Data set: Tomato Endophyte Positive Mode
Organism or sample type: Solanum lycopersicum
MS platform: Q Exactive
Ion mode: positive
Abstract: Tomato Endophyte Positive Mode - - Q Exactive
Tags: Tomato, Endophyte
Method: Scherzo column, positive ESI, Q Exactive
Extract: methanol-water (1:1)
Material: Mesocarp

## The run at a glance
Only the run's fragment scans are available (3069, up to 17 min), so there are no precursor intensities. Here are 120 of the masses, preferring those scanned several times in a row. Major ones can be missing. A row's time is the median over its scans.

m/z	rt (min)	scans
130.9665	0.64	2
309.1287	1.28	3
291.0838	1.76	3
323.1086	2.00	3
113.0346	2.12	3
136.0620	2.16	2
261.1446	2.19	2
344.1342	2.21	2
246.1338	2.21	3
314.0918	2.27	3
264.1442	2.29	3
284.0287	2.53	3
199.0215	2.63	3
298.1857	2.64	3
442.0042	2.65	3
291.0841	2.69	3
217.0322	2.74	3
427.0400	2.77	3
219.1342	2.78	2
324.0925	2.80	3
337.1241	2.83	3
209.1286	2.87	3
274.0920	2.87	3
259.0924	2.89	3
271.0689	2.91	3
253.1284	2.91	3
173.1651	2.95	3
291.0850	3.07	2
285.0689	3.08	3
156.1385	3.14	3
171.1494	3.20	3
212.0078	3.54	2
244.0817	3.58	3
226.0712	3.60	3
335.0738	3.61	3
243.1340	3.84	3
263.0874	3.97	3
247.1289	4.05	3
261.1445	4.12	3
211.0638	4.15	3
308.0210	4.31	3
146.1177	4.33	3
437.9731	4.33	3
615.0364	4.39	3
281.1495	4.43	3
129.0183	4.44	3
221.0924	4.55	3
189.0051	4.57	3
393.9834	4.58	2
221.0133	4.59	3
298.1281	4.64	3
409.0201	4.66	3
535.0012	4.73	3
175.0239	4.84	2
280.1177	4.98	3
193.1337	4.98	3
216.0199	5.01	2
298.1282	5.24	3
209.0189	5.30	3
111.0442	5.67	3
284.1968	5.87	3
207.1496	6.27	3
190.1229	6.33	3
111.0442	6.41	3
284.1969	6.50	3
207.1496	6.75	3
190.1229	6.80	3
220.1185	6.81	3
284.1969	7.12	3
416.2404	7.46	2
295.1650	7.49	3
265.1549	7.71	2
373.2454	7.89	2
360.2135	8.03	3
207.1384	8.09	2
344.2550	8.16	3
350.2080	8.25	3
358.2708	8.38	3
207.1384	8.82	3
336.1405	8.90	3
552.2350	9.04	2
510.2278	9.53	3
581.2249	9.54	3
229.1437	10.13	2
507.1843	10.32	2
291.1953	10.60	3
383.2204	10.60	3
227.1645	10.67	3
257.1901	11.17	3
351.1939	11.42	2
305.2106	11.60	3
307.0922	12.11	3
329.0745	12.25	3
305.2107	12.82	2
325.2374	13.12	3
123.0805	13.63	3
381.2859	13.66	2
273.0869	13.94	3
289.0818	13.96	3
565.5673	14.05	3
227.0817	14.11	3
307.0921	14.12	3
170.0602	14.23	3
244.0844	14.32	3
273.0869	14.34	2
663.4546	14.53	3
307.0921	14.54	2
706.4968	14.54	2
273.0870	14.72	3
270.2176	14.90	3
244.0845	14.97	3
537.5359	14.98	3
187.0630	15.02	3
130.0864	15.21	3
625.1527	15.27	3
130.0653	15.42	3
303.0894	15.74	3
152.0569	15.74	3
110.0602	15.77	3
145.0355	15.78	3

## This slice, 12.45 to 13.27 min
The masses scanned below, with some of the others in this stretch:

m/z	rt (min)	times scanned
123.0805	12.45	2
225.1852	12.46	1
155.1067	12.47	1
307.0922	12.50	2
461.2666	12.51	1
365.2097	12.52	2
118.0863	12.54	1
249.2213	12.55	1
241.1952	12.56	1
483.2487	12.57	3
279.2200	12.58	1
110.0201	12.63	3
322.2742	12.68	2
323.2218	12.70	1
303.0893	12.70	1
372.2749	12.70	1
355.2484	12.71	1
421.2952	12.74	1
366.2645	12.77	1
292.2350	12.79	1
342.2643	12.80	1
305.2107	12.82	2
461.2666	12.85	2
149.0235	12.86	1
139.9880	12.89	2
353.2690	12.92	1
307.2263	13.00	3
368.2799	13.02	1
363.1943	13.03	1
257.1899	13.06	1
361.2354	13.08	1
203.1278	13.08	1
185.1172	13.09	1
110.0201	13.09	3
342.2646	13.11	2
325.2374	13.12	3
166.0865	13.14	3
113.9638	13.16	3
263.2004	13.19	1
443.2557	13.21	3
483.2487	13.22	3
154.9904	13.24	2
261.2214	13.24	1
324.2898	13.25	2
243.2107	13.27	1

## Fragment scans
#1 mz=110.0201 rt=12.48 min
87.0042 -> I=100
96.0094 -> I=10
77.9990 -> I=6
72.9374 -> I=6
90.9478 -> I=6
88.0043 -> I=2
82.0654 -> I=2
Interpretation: Reads as inorganic or metal-containing ion.

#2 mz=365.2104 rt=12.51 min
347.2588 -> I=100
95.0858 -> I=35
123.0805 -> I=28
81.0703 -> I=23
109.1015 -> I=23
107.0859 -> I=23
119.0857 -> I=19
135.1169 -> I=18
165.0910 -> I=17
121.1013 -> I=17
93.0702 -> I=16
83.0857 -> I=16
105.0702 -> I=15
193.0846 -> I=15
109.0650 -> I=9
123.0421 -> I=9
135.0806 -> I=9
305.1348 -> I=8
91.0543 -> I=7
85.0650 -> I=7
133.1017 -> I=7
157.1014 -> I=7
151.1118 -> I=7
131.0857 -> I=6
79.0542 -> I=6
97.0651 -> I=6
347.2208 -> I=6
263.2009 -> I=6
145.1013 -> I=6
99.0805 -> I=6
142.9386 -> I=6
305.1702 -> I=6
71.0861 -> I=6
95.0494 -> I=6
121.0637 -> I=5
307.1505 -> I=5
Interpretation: By mass alone: 123.0805 C8H11O+, 109.1015 C8H13+, 107.0859 C8H11+, 95.0858 C7H11+, 81.0703 C6H9+.

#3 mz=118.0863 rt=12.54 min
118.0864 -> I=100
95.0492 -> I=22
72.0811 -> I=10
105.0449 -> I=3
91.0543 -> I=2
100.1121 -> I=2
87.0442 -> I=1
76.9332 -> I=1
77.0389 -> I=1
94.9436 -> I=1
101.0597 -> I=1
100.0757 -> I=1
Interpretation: Mass differences fit CH2O2 to 72.0811. Fragment formulas: 101.0597 C5H9O2+, 87.0442 C4H7O2+, 72.0811 C4H10N+. The ion is C5H12NO2+.

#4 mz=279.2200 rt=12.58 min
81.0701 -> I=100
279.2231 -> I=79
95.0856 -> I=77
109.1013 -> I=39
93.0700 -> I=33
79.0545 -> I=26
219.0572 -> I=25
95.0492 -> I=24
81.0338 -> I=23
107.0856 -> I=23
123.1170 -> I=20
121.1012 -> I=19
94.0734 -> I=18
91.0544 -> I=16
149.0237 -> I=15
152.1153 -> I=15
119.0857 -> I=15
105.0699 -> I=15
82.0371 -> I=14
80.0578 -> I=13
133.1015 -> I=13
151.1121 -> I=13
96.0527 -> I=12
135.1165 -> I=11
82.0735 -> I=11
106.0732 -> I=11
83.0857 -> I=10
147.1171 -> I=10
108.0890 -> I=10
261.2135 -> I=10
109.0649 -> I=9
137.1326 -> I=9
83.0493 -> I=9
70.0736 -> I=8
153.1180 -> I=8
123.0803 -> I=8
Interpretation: By mass alone: 79.0545 C6H7+.

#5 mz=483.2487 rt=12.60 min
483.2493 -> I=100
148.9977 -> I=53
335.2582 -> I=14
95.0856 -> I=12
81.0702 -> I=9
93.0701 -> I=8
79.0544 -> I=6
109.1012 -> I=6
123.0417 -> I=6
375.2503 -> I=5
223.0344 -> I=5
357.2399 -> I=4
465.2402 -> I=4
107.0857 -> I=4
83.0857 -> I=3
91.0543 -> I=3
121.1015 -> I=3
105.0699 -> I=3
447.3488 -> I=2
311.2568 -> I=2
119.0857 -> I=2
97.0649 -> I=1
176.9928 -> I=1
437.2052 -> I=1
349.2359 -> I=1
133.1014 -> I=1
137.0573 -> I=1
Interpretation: Assigned product ions: 335.2582 C21H35O3+, 148.9977 C2H7NaO4P+, 95.0856 C7H11+, 81.0702 C6H9+. Best ion formula, uncertain: C23H41NaO7P+.
Ranked candidates for C23H41O7P [M+Na]+:
CCC=CCC=CCC=CCCCCCCCC(=O)OCC(O)COP(=O)(O)OCC: 0.47
none of these: 0.53

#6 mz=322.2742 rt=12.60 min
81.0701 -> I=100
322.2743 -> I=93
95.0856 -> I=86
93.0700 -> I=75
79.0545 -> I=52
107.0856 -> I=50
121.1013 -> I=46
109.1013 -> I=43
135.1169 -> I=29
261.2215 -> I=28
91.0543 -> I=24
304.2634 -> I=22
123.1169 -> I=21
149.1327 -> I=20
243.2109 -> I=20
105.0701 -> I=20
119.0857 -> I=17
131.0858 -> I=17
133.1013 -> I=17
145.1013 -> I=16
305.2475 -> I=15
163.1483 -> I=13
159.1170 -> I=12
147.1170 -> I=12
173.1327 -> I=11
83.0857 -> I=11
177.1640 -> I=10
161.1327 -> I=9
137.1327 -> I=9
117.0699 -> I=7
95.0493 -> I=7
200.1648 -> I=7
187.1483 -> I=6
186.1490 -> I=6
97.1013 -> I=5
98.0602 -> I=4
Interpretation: Mass differences fit NH3 to 305.2475, H2O to 304.2634. Fragments: 95.0856 C7H11+, 81.0701 C6H9+. A weak lead: NAE 18:3, C20H35NO2, [M+H]+.

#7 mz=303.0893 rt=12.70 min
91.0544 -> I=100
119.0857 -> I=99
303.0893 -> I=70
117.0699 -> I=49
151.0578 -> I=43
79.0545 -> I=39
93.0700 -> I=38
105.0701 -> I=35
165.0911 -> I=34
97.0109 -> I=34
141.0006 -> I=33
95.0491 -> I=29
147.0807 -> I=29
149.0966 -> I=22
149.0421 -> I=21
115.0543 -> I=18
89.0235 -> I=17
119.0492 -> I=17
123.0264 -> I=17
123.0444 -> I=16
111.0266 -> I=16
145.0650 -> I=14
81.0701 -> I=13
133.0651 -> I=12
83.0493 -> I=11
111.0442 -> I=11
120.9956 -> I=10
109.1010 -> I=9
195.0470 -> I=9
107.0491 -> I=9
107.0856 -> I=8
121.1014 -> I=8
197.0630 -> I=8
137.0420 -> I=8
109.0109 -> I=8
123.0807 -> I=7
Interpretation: Mass differences fit C6H12O6 to 123.0264. Ranked ion formulas (unconfirmed): C13H19O6S+ 0.76. The first would be C13H18O6S as [M+H]+. Under C13H19O6S+: peaks explained: 119.0857 C9H11+, 91.0544 C7H7+.

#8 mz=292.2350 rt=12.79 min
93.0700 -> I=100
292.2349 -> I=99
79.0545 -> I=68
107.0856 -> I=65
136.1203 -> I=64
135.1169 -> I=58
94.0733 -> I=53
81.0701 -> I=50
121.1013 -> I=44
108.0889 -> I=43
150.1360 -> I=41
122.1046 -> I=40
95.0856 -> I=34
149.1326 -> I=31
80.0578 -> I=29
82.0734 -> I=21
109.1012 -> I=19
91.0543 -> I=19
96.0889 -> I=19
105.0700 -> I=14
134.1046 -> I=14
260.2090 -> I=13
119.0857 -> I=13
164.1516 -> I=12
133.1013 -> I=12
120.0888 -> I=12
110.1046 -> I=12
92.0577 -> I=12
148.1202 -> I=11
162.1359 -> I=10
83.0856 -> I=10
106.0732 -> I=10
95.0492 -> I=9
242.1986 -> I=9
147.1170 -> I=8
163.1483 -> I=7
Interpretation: Mass differences fit CH4O to 260.2090. The ion is C19H31O2+. What was isolated is the M+1 isotope of that ion.

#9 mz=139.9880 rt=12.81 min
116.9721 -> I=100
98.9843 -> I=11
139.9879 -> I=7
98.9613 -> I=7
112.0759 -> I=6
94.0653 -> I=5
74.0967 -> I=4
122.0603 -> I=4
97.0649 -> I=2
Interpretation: Reads as inorganic or metal-containing ion.

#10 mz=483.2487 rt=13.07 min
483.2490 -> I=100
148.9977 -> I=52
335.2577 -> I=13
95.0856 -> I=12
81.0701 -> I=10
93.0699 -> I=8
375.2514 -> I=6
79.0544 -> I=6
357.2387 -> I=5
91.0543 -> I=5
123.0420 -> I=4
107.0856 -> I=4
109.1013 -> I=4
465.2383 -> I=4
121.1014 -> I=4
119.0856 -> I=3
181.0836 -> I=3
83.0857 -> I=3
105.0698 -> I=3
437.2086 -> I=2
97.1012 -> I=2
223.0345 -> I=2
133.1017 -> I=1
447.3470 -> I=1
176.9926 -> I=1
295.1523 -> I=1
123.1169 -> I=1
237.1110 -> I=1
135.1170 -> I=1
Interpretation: Fragment formulas: 148.9977 C2H7NaO4P+, 95.0856 C7H11+, 93.0699 C7H9+, 81.0701 C6H9+. Best ion formula, uncertain: C23H41NaO7P+.
Ranked candidates for C23H41O7P [M+Na]+:
CCC=CCC=CCC=CCCCCCCCC(=O)OCC(O)COP(=O)(O)OCC: 0.47
none of these: 0.53

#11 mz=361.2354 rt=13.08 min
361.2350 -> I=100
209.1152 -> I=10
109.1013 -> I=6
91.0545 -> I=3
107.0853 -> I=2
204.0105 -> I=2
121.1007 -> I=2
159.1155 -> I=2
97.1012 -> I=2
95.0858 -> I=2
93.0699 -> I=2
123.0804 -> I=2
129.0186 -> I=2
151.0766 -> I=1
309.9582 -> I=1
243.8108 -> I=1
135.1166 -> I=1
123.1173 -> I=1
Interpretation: Best ion formula, uncertain: C20H34NaO4+.

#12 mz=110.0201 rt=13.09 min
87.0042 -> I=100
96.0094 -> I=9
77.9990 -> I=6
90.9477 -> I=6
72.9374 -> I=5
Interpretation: Reads as inorganic or metal-containing ion.

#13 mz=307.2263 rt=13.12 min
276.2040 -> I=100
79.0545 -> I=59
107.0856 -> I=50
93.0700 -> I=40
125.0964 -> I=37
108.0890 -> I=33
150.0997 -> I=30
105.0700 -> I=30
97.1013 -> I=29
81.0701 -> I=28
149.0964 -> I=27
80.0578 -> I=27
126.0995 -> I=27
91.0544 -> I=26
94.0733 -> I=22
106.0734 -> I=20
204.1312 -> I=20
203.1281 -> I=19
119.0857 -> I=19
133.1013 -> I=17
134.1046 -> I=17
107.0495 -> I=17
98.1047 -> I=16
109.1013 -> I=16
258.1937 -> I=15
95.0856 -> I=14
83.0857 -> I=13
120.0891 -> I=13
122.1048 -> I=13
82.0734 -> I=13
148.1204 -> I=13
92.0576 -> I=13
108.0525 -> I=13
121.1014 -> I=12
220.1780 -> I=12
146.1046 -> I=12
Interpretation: Assigned ions: 107.0856 C8H11+, 79.0545 C6H7+. The ion is C19H31O3+. Some main peaks are unassigned, so the spectrum may be mixed.

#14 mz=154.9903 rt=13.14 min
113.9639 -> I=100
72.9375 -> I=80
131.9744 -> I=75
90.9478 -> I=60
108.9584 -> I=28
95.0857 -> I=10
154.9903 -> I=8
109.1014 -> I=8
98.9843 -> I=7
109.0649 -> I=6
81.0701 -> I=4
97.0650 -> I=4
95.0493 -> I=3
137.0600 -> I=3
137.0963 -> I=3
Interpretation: Reads as inorganic or metal-containing ion.

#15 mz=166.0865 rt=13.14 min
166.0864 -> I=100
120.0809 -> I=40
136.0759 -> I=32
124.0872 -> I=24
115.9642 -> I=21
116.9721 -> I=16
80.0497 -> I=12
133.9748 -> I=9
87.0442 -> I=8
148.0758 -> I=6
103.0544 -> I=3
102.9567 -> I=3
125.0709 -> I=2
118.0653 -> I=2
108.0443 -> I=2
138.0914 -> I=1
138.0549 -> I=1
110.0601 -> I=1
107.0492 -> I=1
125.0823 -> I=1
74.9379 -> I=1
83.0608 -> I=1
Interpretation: Mass differences fit H2O to 148.0758, CH2O to 136.0759, CH2O2 to 120.0809. Fragments: 136.0759 C8H10NO+, 120.0809 C8H10N+, 80.0497 C5H6N+. Ion C9H12NO2+, likely [M+H]+ of C9H11NO2; structure open.
Ranked candidates for C9H11NO2 [M+H]+:
Phenylalanine, NC(Cc1ccccc1)C(=O)O: 0.09
3-(hydroxymethyl)-6,7-dihydro-5H-indolizin-8-one, O=C1CCCn2c(CO)ccc21: 0.03
none of these: 0.88

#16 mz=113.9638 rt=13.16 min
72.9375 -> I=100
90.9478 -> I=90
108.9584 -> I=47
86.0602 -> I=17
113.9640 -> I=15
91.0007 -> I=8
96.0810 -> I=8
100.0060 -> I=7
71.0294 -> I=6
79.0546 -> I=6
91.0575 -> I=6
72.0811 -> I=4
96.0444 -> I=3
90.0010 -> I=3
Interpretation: Likely iron adduct ion: FeC2H4NO+.

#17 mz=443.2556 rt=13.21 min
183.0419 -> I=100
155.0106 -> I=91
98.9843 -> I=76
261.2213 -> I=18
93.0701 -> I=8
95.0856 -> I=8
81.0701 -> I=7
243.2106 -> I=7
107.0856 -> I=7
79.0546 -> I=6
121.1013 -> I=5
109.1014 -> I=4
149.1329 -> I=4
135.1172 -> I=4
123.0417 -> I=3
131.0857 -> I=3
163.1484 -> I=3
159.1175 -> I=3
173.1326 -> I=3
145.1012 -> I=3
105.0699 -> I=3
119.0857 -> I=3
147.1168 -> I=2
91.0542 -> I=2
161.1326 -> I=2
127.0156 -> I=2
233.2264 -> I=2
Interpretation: Best ion formula, uncertain: C23H40O6P+. This ion alone may not settle the call.

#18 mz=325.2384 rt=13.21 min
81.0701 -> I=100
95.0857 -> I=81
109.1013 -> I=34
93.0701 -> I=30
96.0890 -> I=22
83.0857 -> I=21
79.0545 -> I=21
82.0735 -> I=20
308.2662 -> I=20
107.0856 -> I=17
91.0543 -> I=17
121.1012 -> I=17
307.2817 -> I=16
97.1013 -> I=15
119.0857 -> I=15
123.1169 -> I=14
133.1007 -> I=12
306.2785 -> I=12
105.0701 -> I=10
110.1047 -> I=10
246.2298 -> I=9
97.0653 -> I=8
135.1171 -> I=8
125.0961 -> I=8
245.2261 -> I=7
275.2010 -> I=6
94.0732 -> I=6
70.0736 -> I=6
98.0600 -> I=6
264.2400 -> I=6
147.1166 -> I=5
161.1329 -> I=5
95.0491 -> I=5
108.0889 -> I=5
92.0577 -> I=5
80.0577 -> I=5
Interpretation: Fragment formulas: 109.1013 C8H13+, 95.0857 C7H11+, 93.0701 C7H9+, 83.0857 C6H11+, 81.0701 C6H9+, 79.0545 C6H7+. Best ion formula, uncertain: C19H33O4+.
Ranked candidates for C19H32O4 [M+H]+:
carboxy (9Z,12Z)-octadeca-9,12-dienoate, CCCCCC=CCC=CCCCCCCCC(=O)OC(=O)O: 0.07
[(E)-2,4-dihydroxyheptadec-12-en-16-ynyl] acetate, C#CCCC=CCCCCCCCC(O)CC(O)COC(C)=O: 0.05
none of these: 0.88

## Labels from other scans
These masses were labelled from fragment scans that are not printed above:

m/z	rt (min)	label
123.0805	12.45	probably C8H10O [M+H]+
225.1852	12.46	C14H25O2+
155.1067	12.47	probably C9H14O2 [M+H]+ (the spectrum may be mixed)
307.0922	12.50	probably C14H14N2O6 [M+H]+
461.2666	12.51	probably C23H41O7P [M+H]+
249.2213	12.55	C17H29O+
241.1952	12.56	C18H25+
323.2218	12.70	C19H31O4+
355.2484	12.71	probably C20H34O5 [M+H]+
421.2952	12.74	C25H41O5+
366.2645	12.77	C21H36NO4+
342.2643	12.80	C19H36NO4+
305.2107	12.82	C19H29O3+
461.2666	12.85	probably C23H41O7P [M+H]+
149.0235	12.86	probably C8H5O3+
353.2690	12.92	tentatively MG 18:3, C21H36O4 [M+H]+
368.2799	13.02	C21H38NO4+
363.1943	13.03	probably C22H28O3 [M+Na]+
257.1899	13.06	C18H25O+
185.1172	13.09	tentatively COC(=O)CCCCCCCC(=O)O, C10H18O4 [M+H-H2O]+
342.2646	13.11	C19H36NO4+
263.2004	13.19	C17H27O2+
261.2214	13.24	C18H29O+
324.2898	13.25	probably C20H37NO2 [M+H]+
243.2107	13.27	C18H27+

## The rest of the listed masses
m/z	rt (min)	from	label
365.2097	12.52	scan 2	unassigned
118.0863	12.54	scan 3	probably C5H12NO2+
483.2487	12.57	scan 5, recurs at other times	tentatively C23H41NaO7P+ (perhaps background, or a peak's tail)
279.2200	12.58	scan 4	unassigned
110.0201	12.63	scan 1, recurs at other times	probably an inorganic or metal-containing ion (perhaps background, or a peak's tail)
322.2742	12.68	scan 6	tentatively NAE 18:3, C20H35NO2 [M+H]+
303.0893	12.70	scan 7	unassigned
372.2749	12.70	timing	probably [M+NH4]+ of the molecule that gives 355.2484 (C20H34O5)
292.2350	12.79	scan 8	perhaps an isotope peak of C19H31O2+
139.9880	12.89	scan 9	probably an inorganic or metal-containing ion
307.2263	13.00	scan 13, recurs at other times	probably C19H31O3+ (the spectrum may be mixed) (perhaps background, or a peak's tail)
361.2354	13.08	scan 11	tentatively C20H34NaO4+
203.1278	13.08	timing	probably [M+H]+ of the molecule that gives 185.1172 (tentatively COC(=O)CCCCCCCC(=O)O)
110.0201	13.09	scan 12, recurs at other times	probably an inorganic or metal-containing ion (perhaps background, or a peak's tail)
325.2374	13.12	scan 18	tentatively C19H33O4+
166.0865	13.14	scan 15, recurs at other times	probably C9H11NO2 [M+H]+ (perhaps background, or a peak's tail)
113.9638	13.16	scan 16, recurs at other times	probably an iron adduct ion (perhaps background, or a peak's tail)
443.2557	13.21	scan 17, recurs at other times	tentatively C23H40O6P+ (perhaps background, or a peak's tail)
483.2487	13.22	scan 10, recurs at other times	tentatively C23H41NaO7P+ (perhaps background, or a peak's tail)
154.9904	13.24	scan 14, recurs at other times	probably an inorganic or metal-containing ion (perhaps background, or a peak's tail)

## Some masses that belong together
- At 12.71 min, 2 masses probably come from one molecule, C20H34O5: 355.2484 [M+H]+ and 372.2749 [M+NH4]+.
- At 13.09 min, 2 masses probably come from one molecule, tentatively COC(=O)CCCCCCCC(=O)O (C10H18O4): 185.1172 [M+H-H2O]+ and 203.1278 [M+H]+.